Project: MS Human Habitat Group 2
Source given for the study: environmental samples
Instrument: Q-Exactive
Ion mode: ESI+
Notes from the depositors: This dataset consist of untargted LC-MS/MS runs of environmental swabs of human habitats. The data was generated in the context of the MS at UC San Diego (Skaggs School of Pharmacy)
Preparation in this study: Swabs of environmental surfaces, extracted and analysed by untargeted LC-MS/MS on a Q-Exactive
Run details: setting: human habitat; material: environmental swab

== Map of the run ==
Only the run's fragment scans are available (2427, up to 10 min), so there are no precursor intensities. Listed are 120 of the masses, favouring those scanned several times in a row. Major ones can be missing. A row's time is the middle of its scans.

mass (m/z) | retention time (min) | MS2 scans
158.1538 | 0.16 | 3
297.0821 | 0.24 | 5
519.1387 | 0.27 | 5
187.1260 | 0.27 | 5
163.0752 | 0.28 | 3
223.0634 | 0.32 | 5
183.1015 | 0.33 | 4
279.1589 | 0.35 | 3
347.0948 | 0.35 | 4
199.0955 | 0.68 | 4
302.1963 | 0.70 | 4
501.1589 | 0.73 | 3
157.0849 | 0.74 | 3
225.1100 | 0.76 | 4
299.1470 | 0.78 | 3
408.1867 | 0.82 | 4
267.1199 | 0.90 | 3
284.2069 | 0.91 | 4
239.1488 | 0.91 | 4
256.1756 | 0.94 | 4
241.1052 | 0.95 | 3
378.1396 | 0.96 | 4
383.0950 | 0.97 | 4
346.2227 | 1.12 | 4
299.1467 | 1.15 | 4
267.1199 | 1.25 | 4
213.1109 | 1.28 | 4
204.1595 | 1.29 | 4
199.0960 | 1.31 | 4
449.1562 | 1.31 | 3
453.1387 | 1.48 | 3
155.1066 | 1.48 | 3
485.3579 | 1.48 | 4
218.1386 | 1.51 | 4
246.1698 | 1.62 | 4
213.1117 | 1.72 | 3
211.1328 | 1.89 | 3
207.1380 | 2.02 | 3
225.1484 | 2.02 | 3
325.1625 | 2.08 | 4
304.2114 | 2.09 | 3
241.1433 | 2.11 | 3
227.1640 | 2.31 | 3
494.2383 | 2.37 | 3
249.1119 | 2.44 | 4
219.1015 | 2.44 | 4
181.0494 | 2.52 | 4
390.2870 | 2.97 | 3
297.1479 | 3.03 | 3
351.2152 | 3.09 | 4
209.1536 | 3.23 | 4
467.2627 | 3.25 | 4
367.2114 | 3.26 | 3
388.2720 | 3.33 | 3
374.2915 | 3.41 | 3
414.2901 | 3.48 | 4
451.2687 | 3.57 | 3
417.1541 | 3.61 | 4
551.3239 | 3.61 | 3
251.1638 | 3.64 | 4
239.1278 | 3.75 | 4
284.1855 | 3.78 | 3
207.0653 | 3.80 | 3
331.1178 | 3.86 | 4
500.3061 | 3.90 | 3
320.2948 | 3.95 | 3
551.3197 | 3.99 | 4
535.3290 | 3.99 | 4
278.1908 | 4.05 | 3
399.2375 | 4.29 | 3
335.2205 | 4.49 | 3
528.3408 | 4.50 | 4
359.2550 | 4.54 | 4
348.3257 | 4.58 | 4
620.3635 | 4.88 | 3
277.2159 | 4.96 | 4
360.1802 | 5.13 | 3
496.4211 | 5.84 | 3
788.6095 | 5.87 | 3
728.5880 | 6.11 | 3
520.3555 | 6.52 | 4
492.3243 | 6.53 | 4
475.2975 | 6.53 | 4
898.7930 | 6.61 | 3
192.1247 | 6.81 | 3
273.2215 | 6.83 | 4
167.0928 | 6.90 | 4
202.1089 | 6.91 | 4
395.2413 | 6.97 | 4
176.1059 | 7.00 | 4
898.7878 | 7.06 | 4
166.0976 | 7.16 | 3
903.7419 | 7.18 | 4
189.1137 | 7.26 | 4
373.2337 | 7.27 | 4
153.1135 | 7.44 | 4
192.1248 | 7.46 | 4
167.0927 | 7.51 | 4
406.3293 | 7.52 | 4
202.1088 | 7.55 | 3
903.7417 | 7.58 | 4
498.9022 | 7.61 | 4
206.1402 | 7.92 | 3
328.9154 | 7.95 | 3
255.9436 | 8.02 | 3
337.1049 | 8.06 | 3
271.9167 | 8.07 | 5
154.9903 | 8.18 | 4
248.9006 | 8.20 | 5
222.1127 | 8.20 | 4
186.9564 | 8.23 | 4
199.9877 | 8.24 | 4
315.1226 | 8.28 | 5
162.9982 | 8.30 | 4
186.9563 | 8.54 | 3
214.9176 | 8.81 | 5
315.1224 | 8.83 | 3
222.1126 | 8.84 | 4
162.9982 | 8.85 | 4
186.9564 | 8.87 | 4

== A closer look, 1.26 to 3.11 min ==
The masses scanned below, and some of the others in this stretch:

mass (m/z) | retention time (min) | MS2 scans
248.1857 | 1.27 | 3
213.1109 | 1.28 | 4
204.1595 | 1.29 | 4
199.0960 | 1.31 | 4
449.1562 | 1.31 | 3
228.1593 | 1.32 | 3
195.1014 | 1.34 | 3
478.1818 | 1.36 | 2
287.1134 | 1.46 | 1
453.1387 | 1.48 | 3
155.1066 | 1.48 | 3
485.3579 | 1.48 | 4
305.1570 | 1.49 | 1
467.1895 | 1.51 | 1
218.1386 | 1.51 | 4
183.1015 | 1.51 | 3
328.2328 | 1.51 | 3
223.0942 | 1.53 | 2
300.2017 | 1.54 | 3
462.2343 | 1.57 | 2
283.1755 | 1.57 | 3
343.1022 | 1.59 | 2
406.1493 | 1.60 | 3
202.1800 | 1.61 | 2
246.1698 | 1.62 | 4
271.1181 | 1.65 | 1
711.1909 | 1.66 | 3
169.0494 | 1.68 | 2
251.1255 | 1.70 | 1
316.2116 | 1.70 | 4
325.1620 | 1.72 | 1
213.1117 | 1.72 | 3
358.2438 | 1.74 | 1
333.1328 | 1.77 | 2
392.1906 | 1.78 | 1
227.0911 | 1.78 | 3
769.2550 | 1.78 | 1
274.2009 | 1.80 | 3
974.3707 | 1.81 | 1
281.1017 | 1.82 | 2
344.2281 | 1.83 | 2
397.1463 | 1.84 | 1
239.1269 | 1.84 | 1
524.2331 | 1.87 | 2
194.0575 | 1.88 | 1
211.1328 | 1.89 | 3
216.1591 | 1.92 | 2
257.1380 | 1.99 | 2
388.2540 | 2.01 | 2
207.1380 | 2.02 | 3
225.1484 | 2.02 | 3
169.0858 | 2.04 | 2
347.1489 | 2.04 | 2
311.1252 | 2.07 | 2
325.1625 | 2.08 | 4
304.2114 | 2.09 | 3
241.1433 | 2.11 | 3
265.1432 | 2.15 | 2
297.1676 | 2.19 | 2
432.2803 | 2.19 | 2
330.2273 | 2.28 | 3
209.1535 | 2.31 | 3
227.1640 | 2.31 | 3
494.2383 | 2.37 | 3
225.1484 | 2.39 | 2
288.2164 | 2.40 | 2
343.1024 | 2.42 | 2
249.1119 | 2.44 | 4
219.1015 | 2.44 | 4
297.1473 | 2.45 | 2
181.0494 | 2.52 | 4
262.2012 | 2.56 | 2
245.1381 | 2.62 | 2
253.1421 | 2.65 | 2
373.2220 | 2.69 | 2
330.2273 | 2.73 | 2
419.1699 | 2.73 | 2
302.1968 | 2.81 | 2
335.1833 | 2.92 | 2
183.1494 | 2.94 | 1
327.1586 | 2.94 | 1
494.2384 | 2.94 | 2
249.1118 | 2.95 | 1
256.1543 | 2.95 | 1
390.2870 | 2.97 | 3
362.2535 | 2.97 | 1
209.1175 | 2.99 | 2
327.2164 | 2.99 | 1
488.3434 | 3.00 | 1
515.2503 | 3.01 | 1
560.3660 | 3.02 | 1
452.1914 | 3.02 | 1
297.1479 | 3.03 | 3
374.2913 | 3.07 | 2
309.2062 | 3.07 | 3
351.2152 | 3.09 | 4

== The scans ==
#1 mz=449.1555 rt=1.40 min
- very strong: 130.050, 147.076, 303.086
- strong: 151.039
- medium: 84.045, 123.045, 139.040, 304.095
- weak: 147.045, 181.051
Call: Ion C21H25N2O9+, likely [M+H]+ of C21H24N2O9; structure open. (p = 0.88).
Structure candidates for C21H24N2O9 [M+H]+, most likely first: NC(=O)CCC(NCc1c(O)cc(O)c2c1OC(c1ccc(O)c(O)c1)C(O)C2)C(=O)O (in silico): 15% | other: 85%

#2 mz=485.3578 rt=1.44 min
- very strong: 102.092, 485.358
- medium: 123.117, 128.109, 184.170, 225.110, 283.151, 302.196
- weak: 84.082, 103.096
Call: [M+H]+ of C26H48N2O6, probably CC1(C)CC(OC(=O)CCC(=O)OC2CC(C)(C)N(CCO)C(C)(C)C2)CC(C)(C)N1CCO. (p = 0.72).
Structure candidates for C26H48N2O6 [M+H]+, most likely first: CC1(C)CC(OC(=O)CCC(=O)OC2CC(C)(C)N(CCO)C(C)(C)C2)CC(C)(C)N1CCO: 72% | CCON1C(C)(C)CC(OC(=O)CCC(=O)OC2CC(C)(C)N(OCC)C(C)(C)C2)CC1(C)C: 4% | other: 24%

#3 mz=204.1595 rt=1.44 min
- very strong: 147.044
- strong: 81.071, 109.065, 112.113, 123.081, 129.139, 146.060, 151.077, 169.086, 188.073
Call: Ion formula probably C10H22NO3+. Much of the strong signal is not assigned to this ion.

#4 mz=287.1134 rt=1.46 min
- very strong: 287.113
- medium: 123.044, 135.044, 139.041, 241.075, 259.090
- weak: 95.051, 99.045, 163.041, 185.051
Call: Ion formula probably C13H19O7+.

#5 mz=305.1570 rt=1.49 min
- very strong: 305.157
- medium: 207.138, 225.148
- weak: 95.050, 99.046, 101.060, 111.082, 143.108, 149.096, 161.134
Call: Composition C12H26NaO7+; not identified further. Another ion of the same compound would help confirm this.

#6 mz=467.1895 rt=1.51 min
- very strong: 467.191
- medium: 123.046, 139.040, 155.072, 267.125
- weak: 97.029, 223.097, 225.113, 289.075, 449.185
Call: Composition C21H32NaO10+; not identified further. Another ion of the same compound would help confirm this.

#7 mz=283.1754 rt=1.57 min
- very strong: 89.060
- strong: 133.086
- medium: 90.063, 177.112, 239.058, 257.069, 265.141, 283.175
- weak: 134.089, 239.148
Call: [M+H]+ of C12H26O7. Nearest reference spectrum Hexaethylene glycol, OCCOCCOCCOCCOCCOCCO; the fit is partial, so an isomer is as likely.

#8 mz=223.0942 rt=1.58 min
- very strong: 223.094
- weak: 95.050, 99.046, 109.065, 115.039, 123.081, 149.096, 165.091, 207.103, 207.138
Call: Ion C10H16NaO4+, likely [M+Na]+ of C10H16O4; structure open.

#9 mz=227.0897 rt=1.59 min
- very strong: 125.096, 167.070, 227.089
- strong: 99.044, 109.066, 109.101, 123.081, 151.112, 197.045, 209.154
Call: Ion formula probably C9H16NaO5+. Another ion of the same compound would help confirm this. (p = 0.70)

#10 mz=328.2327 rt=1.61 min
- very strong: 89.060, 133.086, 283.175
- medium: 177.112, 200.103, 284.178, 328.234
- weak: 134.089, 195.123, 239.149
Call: [M+NH4]+ of C14H30O7; best candidate, uncertain: CCOCCOCCOCCOCCOCCOCCO. (p = 0.62).
Structure candidates for C14H30O7 [M+NH4]+, most likely first: CCOCCOCCOCCOCCOCCOCCO: 62% | other: 38%

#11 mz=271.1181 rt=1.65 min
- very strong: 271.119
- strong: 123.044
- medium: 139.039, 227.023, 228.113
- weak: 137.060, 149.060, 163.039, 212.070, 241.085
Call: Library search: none. Tentative formulas, best first: C13H19O6+, score 0.58; C14H15N4O2+, score 0.14. If right, neutral C13H18O6, [M+H]+. Under C13H19O6+: fragment formulas: 139.039 C7H7O3+, 137.060 C8H9O2+, 123.044 C7H7O2+.

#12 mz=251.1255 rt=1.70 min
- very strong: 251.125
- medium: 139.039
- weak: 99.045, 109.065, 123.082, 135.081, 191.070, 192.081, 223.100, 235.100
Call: Assigned ions: 139.039 C7H7O3+, 109.065 C7H9O+, 99.045 C5H7O2+. Ion C12H20NaO4+, likely [M+Na]+ of C12H20O4; structure open.

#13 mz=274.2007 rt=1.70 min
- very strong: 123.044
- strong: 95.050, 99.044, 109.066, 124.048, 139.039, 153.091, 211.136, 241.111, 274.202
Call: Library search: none. No formula scored well. By mass alone: 99.044 C5H7O2+.

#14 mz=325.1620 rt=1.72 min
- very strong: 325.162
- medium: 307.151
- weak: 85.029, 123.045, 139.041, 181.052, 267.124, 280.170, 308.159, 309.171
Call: Peaks explained: 307.151 C15H24NaO5+, 85.029 C4H5O2+. Ion formula probably C15H26NaO6+.

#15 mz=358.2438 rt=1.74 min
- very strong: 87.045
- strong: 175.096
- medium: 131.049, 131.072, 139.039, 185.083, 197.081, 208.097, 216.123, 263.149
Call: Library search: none. No formula scored well. By mass alone: 139.039 C7H7O3+, 87.045 C4H7O2+.

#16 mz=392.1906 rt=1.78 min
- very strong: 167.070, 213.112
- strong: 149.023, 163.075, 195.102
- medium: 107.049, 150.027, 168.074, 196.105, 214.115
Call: [M+NH4]+ of C17H26O9; a weak lead is Dihydrosyringin, COc1cc(CCCO)cc(OC)c1OC1OC(CO)C(O)C(O)C1O or something close to it. (p = 0.62)

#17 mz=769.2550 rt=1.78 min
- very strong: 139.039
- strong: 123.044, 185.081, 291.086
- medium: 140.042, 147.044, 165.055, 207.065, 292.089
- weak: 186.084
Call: Ion formula probably C35H45O19+. (p = 0.67)

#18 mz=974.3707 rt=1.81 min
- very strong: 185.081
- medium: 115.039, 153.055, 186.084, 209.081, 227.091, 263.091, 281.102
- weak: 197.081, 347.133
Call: Ion formula probably C40H64NO26+. (p = 0.67)

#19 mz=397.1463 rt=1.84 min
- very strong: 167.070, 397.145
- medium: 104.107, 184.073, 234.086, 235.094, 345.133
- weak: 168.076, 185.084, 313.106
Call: Elutes with scan 16, and together they fit one molecule, C17H26O9, as [M+NH4]+ there and [M+Na]+ here. That would make the ion C17H26NaO9+.
Structure candidates for C17H26O9 [M+Na]+, most likely first: Dihydrosyringin, COc1cc(CCCO)cc(OC)c1OC1OC(CO)C(O)C(O)C1O: 25% | other: 75%

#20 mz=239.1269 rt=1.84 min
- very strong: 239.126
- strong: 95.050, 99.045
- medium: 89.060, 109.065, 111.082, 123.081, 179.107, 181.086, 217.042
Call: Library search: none. No formula scored well. Precursor loses C2H4O2 to 179.107. By mass alone: 109.065 C7H9O+, 99.045 C5H7O2+, 95.050 C6H7O+, 89.060 C4H9O2+.

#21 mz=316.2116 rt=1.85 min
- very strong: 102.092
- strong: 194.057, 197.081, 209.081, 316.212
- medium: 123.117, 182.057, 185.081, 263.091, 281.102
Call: Composition C16H30NO5+; not identified further. This scan alone may not settle the call.

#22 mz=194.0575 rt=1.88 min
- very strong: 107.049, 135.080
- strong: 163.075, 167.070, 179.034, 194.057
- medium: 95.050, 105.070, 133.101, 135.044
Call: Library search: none. No formula scored well. By mass alone: 95.050 C6H7O+.

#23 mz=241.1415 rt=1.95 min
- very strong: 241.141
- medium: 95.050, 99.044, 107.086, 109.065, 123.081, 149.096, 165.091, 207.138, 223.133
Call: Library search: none. No formula scored well. By mass alone: 149.096 C10H13O+.

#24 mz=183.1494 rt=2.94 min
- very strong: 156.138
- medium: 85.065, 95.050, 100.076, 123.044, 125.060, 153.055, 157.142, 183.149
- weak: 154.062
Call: Ion C10H19N2O+, likely [M+H]+ of C10H18N2O; structure open. (p = 0.96)

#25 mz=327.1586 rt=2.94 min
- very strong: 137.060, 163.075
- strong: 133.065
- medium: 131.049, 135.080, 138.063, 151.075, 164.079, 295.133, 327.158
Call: Assigned ions: 295.133 C19H19O3+, 163.075 C10H11O2+, 151.075 C9H11O2+, 137.060 C8H9O2+, 133.065 C9H9O+, 131.049 C9H7O+. Composition C20H23O4+; not identified further. (p = 1.00)

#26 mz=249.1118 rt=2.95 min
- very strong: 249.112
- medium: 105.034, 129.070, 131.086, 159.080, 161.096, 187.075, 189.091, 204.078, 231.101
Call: Composition C14H17O4+; not identified further. (p = 1.00)

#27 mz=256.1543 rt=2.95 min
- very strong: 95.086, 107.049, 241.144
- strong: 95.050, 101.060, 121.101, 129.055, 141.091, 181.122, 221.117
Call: Composition C13H22NO4+; not identified further. (p = 0.99)

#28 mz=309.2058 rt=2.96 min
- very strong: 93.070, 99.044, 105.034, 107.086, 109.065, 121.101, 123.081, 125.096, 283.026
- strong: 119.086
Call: Composition C18H29O4+; not identified further. (p = 0.99)

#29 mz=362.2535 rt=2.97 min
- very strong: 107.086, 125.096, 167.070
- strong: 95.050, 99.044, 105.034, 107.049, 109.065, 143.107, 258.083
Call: Fragments: 167.070 C9H11O3+, 107.086 C8H11+, 95.050 C6H7O+. Ion C18H36NO6+, likely [M+NH4]+ of C18H32O6; structure open. (p = 0.97)

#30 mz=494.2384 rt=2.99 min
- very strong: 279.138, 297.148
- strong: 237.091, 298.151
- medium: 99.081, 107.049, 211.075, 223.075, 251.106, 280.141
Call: Ion C25H36NO9+, likely [M+NH4]+ of C25H32O9; structure open. (p = 1.00)

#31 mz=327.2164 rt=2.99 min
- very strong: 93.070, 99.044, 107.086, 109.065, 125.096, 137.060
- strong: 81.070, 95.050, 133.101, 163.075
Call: Appears at about the same time as scan 29, and together they fit one molecule, C18H32O6, as [M+NH4]+ there and [M+H-H2O]+ here. The ion is then C18H31O5+.

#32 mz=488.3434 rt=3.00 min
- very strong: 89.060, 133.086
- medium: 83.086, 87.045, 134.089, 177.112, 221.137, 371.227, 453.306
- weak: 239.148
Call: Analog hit: undecaethylene glycol | OCCOCCOCCOCCOCCOCCOCCOCCOCCOCCOCCO | [M+NH4]+ | delta -31.9898 | -O2. So [M+NH4]+ of C22H46O10. Treat the relationship as a lead only.

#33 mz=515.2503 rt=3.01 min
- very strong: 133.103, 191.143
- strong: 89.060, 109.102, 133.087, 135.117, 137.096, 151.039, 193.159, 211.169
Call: Fragments: 191.143 C13H19O+, 151.039 C8H7O3+, 137.096 C9H13O+, 135.117 C10H15+, 109.102 C8H13+, 89.060 C4H9O2+. Ion C25H39O11+, likely [M+H]+ of C25H38O11; structure open. (p = 0.96).
Structure candidates for C25H38O11 [M+H]+, most likely first: CC1=CC(=O)CC(C)(C)C1C=CC(C)OC1OC(CO)C(O)C(OC(=O)CC(C)(O)CC(=O)O)C1O (in silico): 8% | CC1=CC(=O)CC(C)(C)C1C=CC(C)OC1OC(COC(=O)CC(C)(O)CC(=O)O)C(O)C(O)C1O (in silico): 7% | other: 85%

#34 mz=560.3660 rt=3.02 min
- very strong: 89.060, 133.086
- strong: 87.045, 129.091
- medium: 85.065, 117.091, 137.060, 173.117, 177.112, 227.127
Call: Ion C25H54NO12+, likely [M+NH4]+ of C25H50O12; structure open. (p = 0.93).
Structure candidates for C25H50O12 [M+NH4]+, most likely first: C=CCOCCOCCOCCOCCOCCOCCOCCOCCOCCOCCOCCO: 44% | CC(C)(C)OC(=O)CCOCCOCCOCCOCCOCCOCCOCCOCCOCCO: 5% | C=C(C)OCCOCCOCCOCCOCCOCCOCCOCCOCCOCCOCCO (in silico): 3% | other: 48%

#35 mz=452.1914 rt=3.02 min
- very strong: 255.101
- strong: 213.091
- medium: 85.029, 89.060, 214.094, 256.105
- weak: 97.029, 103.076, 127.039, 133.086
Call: Assigned ions: 255.101 C16H15O3+, 213.091 C14H13O2+, 89.060 C4H9O2+, 85.029 C4H5O2+. Ion C22H30NO9+; neutral C22H26O9, RDBE 10; structure open.

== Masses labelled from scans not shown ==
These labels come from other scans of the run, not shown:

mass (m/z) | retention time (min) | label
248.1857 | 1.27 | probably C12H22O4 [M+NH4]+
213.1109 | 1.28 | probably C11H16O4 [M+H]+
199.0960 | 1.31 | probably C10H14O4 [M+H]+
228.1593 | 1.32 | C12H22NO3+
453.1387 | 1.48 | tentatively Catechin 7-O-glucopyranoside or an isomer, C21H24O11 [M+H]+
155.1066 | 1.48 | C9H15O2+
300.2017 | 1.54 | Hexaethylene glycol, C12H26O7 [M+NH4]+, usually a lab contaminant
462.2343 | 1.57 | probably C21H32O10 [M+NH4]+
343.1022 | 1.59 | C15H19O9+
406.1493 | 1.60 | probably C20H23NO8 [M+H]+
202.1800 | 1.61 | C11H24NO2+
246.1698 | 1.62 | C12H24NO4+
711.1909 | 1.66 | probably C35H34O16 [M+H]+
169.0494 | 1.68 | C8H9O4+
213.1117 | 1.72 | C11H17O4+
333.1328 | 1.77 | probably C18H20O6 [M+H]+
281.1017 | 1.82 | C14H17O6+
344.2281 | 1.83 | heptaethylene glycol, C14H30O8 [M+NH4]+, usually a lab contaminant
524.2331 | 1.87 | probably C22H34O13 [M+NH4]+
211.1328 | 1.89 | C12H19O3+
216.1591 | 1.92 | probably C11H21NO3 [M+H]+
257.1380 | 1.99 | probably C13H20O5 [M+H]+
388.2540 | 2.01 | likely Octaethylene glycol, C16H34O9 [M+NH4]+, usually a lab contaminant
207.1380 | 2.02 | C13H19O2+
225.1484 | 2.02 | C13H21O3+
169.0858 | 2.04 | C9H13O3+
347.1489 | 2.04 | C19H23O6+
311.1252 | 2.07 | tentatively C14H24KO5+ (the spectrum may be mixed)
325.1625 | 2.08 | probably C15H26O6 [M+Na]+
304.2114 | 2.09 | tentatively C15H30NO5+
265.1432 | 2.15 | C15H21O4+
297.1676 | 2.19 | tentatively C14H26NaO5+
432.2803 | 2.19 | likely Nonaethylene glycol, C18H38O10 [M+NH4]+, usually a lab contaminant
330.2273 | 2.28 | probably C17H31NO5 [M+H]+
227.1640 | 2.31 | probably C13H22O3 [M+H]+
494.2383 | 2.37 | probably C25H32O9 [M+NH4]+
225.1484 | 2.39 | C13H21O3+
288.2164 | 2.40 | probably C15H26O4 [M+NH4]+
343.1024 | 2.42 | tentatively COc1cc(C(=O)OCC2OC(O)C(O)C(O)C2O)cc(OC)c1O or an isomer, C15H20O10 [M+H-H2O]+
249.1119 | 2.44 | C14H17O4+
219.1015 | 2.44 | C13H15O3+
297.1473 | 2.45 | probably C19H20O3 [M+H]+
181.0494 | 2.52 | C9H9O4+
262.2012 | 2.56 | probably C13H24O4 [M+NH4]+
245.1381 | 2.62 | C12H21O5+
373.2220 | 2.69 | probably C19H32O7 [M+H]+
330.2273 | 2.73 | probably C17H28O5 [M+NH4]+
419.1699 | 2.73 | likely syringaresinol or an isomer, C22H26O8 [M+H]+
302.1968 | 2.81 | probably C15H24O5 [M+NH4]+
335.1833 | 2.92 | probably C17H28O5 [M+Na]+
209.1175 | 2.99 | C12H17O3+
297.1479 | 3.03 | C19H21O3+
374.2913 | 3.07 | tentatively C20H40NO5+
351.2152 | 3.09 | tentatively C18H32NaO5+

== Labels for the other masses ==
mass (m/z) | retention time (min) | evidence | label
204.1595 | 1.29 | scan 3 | tentatively C10H22NO3+ (the spectrum may be mixed)
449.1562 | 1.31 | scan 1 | probably C21H24N2O9 [M+H]+
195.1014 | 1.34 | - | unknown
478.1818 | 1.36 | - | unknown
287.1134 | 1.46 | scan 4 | tentatively C13H19O7+
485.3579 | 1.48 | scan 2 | likely CC1(C)CC(OC(=O)CCC(=O)OC2CC(C)(C)N(CCO)C(C)(C)C2)CC(C)(C)N1CCO, C26H48N2O6 [M+H]+, usually a lab contaminant
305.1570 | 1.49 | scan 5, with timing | probably [M+Na]+ of the molecule that gives 300.2017 (Hexaethylene glycol), usually a lab contaminant
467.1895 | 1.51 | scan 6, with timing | probably [M+Na]+ of the molecule that gives 462.2343 (C21H32O10)
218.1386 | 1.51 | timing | probably [M+NH4]+ of the molecule that gives 223.0942 (C10H16O4)
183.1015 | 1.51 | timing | probably [M+H-H2O]+ of the molecule that gives 223.0942 (C10H16O4)
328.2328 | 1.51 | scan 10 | tentatively CCOCCOCCOCCOCCOCCOCCO, C14H30O7 [M+NH4]+, usually a lab contaminant
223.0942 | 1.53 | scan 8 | probably C10H16O4 [M+Na]+
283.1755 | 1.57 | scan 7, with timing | probably [M+H]+ of the molecule that gives 300.2017 (Hexaethylene glycol), usually a lab contaminant
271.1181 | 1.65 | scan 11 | unknown
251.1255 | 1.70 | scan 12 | probably C12H20O4 [M+Na]+
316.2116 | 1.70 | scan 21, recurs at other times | probably C16H30NO5+ (perhaps background, or a peak's tail)
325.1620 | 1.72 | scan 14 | tentatively C15H26NaO6+
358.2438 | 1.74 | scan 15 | unknown
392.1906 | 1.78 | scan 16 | tentatively Dihydrosyringin or an isomer, C17H26O9 [M+NH4]+
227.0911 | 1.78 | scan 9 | tentatively C9H16NaO5+
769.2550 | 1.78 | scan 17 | tentatively C35H45O19+
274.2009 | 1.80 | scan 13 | unknown
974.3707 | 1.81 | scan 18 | tentatively C40H64NO26+
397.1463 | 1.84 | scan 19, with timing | probably [M+Na]+ of the molecule that gives 392.1906 (tentatively Dihydrosyringin or an isomer)
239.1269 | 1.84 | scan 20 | unknown
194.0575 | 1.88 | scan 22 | unknown
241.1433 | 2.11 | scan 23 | unknown
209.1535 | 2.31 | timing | probably [M+H-H2O]+ of the molecule that gives 227.1640 (C13H22O3)
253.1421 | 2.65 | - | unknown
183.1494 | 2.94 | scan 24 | probably C10H18N2O [M+H]+
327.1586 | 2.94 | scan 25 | C20H23O4+
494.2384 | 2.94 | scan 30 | probably C25H32O9 [M+NH4]+
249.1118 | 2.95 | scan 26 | C14H17O4+
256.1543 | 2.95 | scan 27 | C13H22NO4+
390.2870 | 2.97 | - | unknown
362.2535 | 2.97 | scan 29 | probably C18H32O6 [M+NH4]+
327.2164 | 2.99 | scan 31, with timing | probably [M+H-H2O]+ of the molecule that gives 362.2535 (C18H32O6)
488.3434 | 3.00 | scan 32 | probably C22H46O10 [M+NH4]+, in a PEG-type series, so probably a contaminant
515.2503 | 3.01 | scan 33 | probably C25H38O11 [M+H]+
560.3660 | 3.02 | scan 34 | probably C25H50O12 [M+NH4]+, in a PEG-type series, so probably a contaminant
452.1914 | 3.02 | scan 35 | C22H30NO9+
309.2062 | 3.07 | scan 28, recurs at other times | C18H29O4+ (perhaps background, or a peak's tail)

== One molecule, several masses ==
- At 1.53 min, 3 masses probably come from one molecule, C10H16O4: 223.0942 [M+Na]+, 218.1386 [M+NH4]+ and 183.1015 [M+H-H2O]+.
- At 1.54 min, 3 masses probably come from one molecule, Hexaethylene glycol (C12H26O7), usually a lab contaminant: 300.2017 [M+NH4]+, 283.1755 [M+H]+ and 305.1570 [M+Na]+.
- At 1.57 min, 2 masses probably come from one molecule, C21H32O10: 462.2343 [M+NH4]+ and 467.1895 [M+Na]+.
- At 1.78 min, 2 masses probably come from one molecule, tentatively Dihydrosyringin or an isomer (C17H26O9): 392.1906 [M+NH4]+ and 397.1463 [M+Na]+.
- At 2.31 min, 2 masses probably come from one molecule, C13H22O3: 227.1640 [M+H]+ and 209.1535 [M+H-H2O]+.
- At 2.97 min, 2 masses probably come from one molecule, C18H32O6: 362.2535 [M+NH4]+ and 327.2164 [M+H-H2O]+.